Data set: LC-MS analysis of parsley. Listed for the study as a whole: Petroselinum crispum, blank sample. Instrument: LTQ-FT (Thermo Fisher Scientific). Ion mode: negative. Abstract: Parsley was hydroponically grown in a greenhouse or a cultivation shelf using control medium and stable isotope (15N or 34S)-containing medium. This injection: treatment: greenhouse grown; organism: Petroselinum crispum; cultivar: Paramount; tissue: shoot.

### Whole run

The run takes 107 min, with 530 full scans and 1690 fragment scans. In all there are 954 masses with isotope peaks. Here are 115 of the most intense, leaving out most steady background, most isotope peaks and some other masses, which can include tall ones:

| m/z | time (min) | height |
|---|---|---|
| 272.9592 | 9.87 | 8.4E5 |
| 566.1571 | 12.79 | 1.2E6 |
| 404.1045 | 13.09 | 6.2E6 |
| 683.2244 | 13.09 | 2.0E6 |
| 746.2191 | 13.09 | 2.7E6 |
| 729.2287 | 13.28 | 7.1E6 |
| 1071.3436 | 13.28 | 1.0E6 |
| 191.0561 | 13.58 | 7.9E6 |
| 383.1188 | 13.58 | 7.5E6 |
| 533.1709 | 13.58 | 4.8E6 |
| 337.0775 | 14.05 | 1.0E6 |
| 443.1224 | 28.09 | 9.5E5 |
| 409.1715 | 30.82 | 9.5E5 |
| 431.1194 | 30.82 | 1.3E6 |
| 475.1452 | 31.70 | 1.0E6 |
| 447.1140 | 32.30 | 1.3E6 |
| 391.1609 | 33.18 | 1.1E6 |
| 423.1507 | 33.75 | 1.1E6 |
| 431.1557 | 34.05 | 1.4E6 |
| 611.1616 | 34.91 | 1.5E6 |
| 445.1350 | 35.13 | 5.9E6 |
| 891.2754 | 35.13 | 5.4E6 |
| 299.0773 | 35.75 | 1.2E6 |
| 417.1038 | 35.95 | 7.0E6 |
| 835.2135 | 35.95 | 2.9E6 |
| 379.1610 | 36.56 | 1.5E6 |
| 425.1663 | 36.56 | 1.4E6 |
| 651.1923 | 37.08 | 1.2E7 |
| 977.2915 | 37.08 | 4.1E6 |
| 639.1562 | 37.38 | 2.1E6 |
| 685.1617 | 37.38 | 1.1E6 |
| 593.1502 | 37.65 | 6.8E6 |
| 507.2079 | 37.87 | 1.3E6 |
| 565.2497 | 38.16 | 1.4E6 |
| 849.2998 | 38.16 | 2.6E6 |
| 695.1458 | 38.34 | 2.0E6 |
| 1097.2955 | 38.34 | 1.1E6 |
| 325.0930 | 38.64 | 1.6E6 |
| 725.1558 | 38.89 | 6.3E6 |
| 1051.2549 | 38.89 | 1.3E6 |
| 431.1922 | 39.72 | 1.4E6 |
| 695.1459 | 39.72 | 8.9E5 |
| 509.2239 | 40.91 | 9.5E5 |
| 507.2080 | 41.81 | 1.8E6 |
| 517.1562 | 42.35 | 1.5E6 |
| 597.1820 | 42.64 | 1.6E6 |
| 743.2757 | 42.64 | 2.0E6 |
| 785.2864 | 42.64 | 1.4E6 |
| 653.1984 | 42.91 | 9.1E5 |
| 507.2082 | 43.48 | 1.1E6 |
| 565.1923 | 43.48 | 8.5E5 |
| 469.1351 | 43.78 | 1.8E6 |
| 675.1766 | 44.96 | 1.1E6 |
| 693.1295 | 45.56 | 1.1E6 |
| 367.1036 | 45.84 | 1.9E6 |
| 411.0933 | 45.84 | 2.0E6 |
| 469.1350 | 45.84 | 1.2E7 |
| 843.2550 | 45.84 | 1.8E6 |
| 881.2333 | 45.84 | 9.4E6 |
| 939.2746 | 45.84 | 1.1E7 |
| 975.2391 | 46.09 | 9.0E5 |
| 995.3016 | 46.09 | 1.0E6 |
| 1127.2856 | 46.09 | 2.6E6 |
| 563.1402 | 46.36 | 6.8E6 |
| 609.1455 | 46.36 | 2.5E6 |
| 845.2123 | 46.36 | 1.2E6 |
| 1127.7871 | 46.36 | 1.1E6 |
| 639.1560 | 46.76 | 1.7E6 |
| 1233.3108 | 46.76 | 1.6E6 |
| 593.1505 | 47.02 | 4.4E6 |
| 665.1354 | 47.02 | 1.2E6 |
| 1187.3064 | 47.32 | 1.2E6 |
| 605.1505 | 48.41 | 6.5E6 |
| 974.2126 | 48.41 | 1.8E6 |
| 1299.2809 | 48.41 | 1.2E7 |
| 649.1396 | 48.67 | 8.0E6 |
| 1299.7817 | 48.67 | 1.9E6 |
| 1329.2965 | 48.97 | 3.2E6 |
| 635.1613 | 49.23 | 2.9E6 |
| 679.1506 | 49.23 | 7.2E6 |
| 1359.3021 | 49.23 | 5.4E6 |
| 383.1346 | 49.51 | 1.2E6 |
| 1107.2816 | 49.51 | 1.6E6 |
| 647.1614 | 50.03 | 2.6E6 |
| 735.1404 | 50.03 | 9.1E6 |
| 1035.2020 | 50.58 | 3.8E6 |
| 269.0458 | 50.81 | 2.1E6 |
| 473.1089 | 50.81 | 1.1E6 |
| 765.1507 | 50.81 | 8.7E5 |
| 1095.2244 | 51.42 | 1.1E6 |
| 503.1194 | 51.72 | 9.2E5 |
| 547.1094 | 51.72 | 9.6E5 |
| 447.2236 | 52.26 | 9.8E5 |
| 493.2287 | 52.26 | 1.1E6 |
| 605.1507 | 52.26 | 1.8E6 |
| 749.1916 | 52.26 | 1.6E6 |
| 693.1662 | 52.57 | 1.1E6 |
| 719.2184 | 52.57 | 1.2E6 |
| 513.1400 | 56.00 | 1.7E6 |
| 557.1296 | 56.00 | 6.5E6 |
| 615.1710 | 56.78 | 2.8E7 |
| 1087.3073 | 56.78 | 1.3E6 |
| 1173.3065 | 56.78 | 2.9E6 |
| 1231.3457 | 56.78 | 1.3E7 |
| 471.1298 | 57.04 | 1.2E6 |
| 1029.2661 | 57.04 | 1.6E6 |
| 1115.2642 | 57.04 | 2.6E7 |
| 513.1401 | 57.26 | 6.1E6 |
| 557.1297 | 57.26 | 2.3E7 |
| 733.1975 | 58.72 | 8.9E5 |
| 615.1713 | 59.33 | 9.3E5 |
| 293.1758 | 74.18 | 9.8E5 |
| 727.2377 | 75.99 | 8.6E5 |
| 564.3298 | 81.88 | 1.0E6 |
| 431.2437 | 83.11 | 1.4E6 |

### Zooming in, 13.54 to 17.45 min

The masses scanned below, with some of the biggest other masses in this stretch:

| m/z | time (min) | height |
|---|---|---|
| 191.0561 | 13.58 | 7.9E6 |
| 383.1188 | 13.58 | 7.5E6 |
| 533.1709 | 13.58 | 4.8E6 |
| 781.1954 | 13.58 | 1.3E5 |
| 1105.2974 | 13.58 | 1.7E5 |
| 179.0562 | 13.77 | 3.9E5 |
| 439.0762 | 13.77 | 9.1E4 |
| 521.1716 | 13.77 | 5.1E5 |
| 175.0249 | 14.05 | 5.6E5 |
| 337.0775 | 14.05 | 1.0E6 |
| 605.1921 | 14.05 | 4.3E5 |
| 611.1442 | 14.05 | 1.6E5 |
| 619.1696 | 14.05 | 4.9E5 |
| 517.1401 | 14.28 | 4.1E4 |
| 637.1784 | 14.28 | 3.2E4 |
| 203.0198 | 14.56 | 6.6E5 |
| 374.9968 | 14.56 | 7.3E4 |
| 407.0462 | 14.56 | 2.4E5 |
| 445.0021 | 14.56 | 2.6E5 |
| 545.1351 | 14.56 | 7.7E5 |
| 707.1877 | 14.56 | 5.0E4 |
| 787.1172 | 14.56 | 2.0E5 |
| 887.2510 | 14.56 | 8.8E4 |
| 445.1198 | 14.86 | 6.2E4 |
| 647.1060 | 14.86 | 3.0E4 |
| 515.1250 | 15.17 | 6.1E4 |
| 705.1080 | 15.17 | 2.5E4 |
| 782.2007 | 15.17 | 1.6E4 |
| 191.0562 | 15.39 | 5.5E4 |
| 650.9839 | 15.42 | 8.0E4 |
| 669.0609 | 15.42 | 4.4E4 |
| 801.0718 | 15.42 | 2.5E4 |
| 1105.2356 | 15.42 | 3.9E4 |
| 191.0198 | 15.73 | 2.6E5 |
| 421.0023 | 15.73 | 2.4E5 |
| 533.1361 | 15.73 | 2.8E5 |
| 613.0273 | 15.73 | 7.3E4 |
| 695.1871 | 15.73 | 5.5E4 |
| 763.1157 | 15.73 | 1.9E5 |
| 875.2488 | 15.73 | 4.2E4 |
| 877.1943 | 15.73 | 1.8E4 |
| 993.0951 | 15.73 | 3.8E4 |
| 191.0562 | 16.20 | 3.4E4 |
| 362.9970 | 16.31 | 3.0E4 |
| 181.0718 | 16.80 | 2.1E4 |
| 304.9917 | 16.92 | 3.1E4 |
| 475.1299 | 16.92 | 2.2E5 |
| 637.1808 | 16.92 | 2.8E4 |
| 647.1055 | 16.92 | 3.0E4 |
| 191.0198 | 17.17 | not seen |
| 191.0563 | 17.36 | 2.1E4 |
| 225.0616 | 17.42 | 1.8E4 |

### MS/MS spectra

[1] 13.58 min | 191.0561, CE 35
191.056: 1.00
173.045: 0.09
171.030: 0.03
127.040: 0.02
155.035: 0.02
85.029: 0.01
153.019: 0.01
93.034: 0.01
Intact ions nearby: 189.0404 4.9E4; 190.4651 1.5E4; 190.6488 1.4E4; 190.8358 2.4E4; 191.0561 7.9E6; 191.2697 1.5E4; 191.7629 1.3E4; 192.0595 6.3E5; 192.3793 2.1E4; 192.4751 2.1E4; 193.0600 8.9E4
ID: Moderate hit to Quinic acid, O=C(O)C1(O)CC(O)C(O)C(O)C1; C7H12O6 as [M-H]-. The formula is firmer than the structure. Class: Organic oxygen compounds / Organooxygen compounds.
Fragment ions: m/z 85.029 C4H5O2-; m/z 93.034 C6H5O-; m/z 127.040 C6H7O3- loss of CH2O2 + H2O; m/z 155.035 C7H7O4- loss of 2 H2O; m/z 173.045 C7H9O5- loss of H2O; m/z 191.056 C7H11O6- precursor

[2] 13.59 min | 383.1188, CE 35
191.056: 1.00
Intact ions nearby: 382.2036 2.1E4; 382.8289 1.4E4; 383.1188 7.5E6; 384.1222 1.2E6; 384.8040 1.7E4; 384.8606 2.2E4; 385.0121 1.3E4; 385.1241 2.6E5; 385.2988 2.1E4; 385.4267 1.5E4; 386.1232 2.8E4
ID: Comes out with scan 1, and the two masses fit one molecule, C7H12O6, as [M-H]- there and [2M-H]- here. The ion is then C14H23O12-.
Fragment ions: m/z 191.056 C7H11O6-

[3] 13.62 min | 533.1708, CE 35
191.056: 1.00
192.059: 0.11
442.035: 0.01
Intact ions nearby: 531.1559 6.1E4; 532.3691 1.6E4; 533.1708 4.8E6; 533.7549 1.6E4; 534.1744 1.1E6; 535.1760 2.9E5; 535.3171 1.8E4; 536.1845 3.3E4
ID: Best ion formula, uncertain: C19H33O17-. A better scan would help confirm this. (p = 0.80).
Fragment ions: m/z 191.056 C7H11O6-

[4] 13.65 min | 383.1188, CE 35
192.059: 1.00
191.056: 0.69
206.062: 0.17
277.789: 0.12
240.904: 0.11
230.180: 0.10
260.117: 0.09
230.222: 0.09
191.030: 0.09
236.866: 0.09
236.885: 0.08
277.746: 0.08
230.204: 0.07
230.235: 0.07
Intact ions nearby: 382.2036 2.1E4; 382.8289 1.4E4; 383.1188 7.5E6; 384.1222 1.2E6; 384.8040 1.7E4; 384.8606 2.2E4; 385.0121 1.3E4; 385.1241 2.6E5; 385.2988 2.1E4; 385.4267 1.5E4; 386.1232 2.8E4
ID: Comes out with scan 1, and the two masses fit one molecule, C7H12O6, as [M-H]- there and [2M-H]- here. The ion is then C14H23O12-.

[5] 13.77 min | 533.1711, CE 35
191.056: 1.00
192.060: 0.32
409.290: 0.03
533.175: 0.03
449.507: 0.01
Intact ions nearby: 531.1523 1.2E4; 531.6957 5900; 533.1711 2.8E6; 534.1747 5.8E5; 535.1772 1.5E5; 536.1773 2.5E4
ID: Best ion formula, uncertain: C19H33O17-. A better scan would help confirm this. (p = 0.80).
Fragment ions: m/z 191.056 C7H11O6-; m/z 533.175 C19H33O17- precursor

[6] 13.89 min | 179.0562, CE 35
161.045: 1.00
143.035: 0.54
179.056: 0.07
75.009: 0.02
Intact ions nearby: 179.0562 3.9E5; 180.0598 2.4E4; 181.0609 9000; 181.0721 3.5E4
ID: Likely formula C6H12O6 ([M-H]-, ion C6H11O6-). (p = 0.88).
Fragment ions: m/z 143.035 C6H7O4- loss of 2 H2O; m/z 161.045 C6H9O5- loss of H2O; m/z 179.056 C6H11O6- precursor
Structure candidates for C6H12O6 [M-H]-, most likely first: 3-deoxy-arabino-hexonic acid, O=C(O)C(O)CC(O)C(O)CO, p=0.13; 1,3-Dihydroxyacetone dimer, OCC1(O)COC(O)(CO)CO1, p=0.10; 2-(2,3-dihydroxypropyl)-3-(hydroxymethyl)oxirane-2,3-diol, OCC(O)CC1(O)OC1(O)CO, p=0.05; other, p=0.72

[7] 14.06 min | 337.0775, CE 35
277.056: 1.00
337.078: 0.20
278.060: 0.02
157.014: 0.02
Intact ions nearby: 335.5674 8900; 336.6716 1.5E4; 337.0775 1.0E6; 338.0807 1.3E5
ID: Ion formula C12H17O11-; adduct and structure open. (p = 0.99).
Fragment ions: m/z 277.056 C10H13O9- loss of C2H4O2; m/z 337.078 C12H17O11- precursor

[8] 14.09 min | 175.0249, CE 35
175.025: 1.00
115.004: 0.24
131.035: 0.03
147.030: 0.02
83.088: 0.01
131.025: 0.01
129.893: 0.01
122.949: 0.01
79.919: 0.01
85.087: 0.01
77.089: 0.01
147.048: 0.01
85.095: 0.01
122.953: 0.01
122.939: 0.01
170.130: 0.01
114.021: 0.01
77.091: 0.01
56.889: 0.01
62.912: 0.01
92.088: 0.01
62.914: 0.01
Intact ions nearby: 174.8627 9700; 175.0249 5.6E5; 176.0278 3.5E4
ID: Best ion formula, uncertain: C6H7O6-. A better scan would help confirm this. (p = 0.77).
Fragment ions: m/z 115.004 C4H3O4- loss of C2H4O2; m/z 131.035 C5H7O4- loss of CO2; m/z 147.030 C5H7O5- loss of CO; m/z 175.025 C6H7O6- precursor

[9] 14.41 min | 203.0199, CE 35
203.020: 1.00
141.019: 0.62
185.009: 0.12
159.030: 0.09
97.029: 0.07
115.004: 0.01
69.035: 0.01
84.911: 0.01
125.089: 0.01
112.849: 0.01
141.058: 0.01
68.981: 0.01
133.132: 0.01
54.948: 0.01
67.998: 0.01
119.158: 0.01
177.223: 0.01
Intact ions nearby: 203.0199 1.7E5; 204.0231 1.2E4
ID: Ion formula C7H7O7-; adduct and structure open. (p = 1.00).
Fragment ions: m/z 97.029 C5H5O2-; m/z 141.019 C6H5O4- loss of CH2O3; m/z 159.030 C6H7O5- loss of CO2; m/z 185.009 C7H5O6- loss of H2O; m/z 203.020 C7H7O7- precursor

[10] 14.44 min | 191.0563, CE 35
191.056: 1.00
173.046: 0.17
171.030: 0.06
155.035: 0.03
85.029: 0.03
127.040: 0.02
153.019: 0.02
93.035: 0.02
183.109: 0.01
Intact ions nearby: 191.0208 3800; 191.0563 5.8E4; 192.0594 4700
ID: This mass peaks at the same time as that of scan 3, whose fragments include this mass, so it may be a piece formed before the scan. From this scan alone: [M-H]- of C7H12O6; a weak lead is Quinic acid, O=C(O)C1(O)CC(O)C(O)C(O)C1 or something close to it. (p = 0.62).
Fragment ions: m/z 85.029 C4H5O2-; m/z 93.035 C6H5O-; m/z 127.040 C6H7O3- loss of CH2O2 + H2O; m/z 155.035 C7H7O4- loss of 2 H2O; m/z 173.046 C7H9O5- loss of H2O; m/z 191.056 C7H11O6- precursor
Structure candidates for C7H12O6 [M-H]-, most likely first: Quinic acid, O=C(O)C1(O)CC(O)C(O)C(O)C1, p=0.34; bicyclo[3.1.1]heptane-1,2,3,4,5,6-hexol, OC1C(O)C2(O)CC(O)(C1O)C2O, p=0.05; 1,2,3,4-tetrahydroxycyclohexane-1-carboxylic acid, O=C(O)C1(O)CCC(O)C(O)C1O, p=0.04; 3,3,4,5-tetrahydroxycyclohexane-1-carboxylic acid, O=C(O)C1CC(O)C(O)C(O)(O)C1, p=0.03; other, p=0.54

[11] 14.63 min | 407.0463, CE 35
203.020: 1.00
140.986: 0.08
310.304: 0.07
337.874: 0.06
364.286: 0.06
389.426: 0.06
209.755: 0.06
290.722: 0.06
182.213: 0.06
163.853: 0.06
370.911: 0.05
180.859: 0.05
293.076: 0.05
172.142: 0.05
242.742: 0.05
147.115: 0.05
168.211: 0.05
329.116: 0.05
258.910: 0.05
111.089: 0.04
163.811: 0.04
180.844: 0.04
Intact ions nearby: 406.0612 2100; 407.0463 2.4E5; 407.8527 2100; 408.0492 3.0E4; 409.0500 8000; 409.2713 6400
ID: Possibly a dimer of the ion at 203.020. Ranked ion formulas (unconfirmed): C14H15O14- 0.45.

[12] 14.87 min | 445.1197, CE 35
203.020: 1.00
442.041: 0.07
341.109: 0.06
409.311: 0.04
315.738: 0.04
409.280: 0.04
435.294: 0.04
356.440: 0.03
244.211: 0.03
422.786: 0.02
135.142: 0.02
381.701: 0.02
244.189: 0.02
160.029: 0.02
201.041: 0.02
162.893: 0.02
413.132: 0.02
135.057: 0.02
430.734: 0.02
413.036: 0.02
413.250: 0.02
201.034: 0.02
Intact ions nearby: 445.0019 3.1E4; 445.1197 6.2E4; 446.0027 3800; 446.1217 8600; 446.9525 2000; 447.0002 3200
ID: Best ion formula, uncertain: C15H25O15-. (p = 0.66).
Fragment ions: m/z 203.020 C7H7O7-; m/z 341.109 C12H21O11-

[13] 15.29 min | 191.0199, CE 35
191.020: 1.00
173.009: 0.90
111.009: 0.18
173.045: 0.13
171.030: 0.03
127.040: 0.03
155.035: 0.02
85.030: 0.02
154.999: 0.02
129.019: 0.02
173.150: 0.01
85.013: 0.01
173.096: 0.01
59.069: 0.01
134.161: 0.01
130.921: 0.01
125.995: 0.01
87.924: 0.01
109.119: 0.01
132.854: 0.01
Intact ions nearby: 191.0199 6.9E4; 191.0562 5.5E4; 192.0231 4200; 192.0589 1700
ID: [M-H]- of C6H8O7; a weak lead is Citric acid, O=C(O)CC(O)(CC(=O)O)C(=O)O or something close to it. (p = 0.61).
Fragment ions: m/z 111.009 C5H3O3- loss of CH4O4; m/z 173.009 C6H5O6- loss of H2O; m/z 191.020 C6H7O7- precursor
Structure candidates for C6H8O7 [M-H]-, most likely first: Citric acid, O=C(O)CC(O)(CC(=O)O)C(=O)O, p=0.30; 2-(dioxiran-3-ylmethyl)-2-hydroxybutanedioic acid, O=C(O)CC(O)(CC1OO1)C(=O)O, p=0.07; 1-hydroxypropane-1,1,3-tricarboxylic acid, O=C(O)CCC(O)(C(=O)O)C(=O)O, p=0.04; 2-[(3R)-3,5,5-trihydroxy-2-oxooxolan-3-yl]acetic acid, O=C(O)CC1(O)CC(O)(O)OC1=O, p=0.03; other, p=0.56

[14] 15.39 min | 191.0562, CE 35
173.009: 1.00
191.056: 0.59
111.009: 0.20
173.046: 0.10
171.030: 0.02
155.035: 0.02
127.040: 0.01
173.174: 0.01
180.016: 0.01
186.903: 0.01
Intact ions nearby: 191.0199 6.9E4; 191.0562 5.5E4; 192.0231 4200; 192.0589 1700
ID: Ion formula C7H11O6-; adduct and structure open. The spectrum may be mixed.

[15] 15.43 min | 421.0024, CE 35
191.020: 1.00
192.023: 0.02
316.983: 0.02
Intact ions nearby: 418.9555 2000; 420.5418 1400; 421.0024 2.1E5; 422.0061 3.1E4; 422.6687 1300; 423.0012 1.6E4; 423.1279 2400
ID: Likely inorganic or metal-containing ion. A better scan would help confirm this. (p = 0.78)

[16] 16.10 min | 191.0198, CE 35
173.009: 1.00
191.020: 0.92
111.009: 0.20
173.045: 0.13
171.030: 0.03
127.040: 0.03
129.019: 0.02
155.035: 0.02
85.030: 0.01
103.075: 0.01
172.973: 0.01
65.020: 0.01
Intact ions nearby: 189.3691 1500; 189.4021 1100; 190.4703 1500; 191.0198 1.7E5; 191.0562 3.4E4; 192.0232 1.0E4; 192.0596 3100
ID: [M-H]- of C6H8O7; a weak lead is Citric acid, O=C(O)CC(O)(CC(=O)O)C(=O)O or something close to it. (p = 0.61).
Fragment ions: m/z 111.009 C5H3O3- loss of CH4O4; m/z 173.009 C6H5O6- loss of H2O; m/z 191.020 C6H7O7- precursor
Structure candidates for C6H8O7 [M-H]-, most likely first: Citric acid, O=C(O)CC(O)(CC(=O)O)C(=O)O, p=0.30; 2-(dioxiran-3-ylmethyl)-2-hydroxybutanedioic acid, O=C(O)CC(O)(CC1OO1)C(=O)O, p=0.07; 1-hydroxypropane-1,1,3-tricarboxylic acid, O=C(O)CCC(O)(C(=O)O)C(=O)O, p=0.04; 2-[(3R)-3,5,5-trihydroxy-2-oxooxolan-3-yl]acetic acid, O=C(O)CC1(O)CC(O)(O)OC1=O, p=0.03; other, p=0.56

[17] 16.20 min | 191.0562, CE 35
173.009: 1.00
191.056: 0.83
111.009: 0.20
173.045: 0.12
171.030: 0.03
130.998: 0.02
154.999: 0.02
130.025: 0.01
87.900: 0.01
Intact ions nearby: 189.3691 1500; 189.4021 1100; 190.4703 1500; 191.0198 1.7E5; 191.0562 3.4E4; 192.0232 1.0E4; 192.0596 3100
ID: Ion formula C7H11O6-; adduct and structure open. The spectrum may be mixed.

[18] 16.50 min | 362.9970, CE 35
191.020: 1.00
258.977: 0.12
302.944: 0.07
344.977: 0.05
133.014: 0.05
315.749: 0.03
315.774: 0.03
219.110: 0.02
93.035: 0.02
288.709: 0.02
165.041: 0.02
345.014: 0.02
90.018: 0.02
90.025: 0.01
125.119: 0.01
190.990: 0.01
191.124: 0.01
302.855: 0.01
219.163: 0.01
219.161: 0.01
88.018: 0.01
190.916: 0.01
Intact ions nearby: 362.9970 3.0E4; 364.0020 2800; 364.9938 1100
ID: Likely inorganic or metal-containing ion. A better scan would help confirm this. (p = 0.78)

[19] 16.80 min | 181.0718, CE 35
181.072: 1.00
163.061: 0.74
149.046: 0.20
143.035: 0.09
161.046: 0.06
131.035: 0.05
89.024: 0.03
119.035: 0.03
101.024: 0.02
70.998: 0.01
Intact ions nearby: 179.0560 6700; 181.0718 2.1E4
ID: [M-H]- of C6H14O6; probably Mannitol, OCC(O)C(O)C(O)C(O)CO or a near isomer. (p = 0.89). Likely class: Organooxygen compounds.
Fragment ions: m/z 89.024 C3H5O3- loss of C3H8O3; m/z 131.035 C5H7O4-; m/z 149.046 C5H9O5- loss of CH4O; m/z 163.061 C6H11O5- loss of H2O; m/z 181.072 C6H13O6- precursor

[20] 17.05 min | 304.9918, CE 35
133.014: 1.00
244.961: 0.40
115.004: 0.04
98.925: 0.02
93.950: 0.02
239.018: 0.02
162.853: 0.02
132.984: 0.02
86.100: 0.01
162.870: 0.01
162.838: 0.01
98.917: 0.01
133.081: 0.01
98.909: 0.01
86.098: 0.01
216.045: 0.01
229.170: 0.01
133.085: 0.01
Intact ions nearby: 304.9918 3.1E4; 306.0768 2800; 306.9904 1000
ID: Likely inorganic or metal-containing ion. A better scan would help confirm this. (p = 0.78)

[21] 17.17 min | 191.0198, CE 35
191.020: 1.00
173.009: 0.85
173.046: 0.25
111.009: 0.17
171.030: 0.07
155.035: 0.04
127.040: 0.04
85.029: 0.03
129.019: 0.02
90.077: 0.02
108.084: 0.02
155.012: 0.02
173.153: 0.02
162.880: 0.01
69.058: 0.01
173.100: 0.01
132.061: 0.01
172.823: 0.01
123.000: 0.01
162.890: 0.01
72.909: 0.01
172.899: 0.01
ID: Likely inorganic or metal-containing ion. A better scan would help confirm this. (p = 0.78)

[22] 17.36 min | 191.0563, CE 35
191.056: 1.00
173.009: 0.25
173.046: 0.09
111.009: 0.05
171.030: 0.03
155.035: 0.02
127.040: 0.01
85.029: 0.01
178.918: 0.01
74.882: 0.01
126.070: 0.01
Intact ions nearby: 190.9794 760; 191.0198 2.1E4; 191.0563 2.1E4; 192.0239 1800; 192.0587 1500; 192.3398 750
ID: Ion formula C7H11O6-; adduct and structure open. The spectrum may be mixed.

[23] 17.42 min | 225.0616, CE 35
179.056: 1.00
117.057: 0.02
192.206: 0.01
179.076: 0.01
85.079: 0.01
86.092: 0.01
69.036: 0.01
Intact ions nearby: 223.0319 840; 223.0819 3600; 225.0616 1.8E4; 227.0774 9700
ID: Ion formula C7H13O8-; adduct and structure open. (p = 0.99).
Fragment ions: m/z 179.056 C6H11O6- loss of CH2O2

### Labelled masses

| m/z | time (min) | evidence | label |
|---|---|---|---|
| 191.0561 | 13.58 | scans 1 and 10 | tentatively Quinic acid or an isomer, C7H12O6 [M-H]- |
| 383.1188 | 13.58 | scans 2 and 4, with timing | probably [2M-H]- of the molecule that gives 191.0561 (tentatively Quinic acid or an isomer) |
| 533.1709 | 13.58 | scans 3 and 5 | tentatively C19H33O17- |
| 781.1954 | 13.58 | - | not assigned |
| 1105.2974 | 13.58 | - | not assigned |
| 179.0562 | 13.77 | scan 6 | probably C6H12O6 [M-H]- |
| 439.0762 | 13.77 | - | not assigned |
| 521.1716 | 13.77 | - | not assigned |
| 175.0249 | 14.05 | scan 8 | tentatively C6H7O6- |
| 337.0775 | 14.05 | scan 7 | C12H17O11- |
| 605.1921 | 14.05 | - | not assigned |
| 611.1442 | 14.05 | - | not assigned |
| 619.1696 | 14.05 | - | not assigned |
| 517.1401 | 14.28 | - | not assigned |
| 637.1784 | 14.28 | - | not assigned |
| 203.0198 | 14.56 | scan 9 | C7H7O7- |
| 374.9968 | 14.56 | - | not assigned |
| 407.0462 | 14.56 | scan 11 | not assigned |
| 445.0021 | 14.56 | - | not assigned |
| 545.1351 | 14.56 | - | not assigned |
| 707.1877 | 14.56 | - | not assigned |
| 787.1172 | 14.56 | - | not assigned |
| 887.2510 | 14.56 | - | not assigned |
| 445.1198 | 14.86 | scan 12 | tentatively C15H25O15- |
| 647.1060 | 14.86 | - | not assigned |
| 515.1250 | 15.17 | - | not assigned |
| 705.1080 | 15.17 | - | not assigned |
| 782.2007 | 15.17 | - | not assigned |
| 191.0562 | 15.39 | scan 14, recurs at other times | probably C7H11O6- (the spectrum may be mixed) (perhaps background, or a peak's tail) |
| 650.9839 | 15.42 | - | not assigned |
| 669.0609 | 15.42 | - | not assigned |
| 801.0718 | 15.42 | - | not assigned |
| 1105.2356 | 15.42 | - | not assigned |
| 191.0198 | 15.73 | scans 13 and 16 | tentatively Citric acid or an isomer, C6H8O7 [M-H]- |
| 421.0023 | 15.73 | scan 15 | probably an inorganic or metal-containing ion |
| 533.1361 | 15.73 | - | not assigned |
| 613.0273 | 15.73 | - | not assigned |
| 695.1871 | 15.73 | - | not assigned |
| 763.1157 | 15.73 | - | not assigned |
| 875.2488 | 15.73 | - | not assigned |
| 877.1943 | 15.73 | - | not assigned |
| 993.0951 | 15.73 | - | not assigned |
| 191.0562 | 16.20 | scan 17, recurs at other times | probably C7H11O6- (the spectrum may be mixed) (perhaps background, or a peak's tail) |
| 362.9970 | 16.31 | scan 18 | probably an inorganic or metal-containing ion |
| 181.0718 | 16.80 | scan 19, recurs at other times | likely Mannitol or an isomer, C6H14O6 [M-H]- (perhaps background, or a peak's tail) |
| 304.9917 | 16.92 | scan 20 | probably an inorganic or metal-containing ion |
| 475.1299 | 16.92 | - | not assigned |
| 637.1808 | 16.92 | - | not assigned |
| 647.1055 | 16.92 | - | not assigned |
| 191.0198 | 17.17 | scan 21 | probably an inorganic or metal-containing ion (not in the survey scan, so doubtful) |
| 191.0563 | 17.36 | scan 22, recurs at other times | probably C7H11O6- (the spectrum may be mixed) (perhaps background, or a peak's tail) |
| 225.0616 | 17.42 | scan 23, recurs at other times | C7H13O8- (perhaps background, or a peak's tail) |

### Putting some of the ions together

- At 13.58 min, 2 masses probably come from one molecule, tentatively Quinic acid or an isomer (C7H12O6): 191.0561 [M-H]- and 383.1188 [2M-H]-.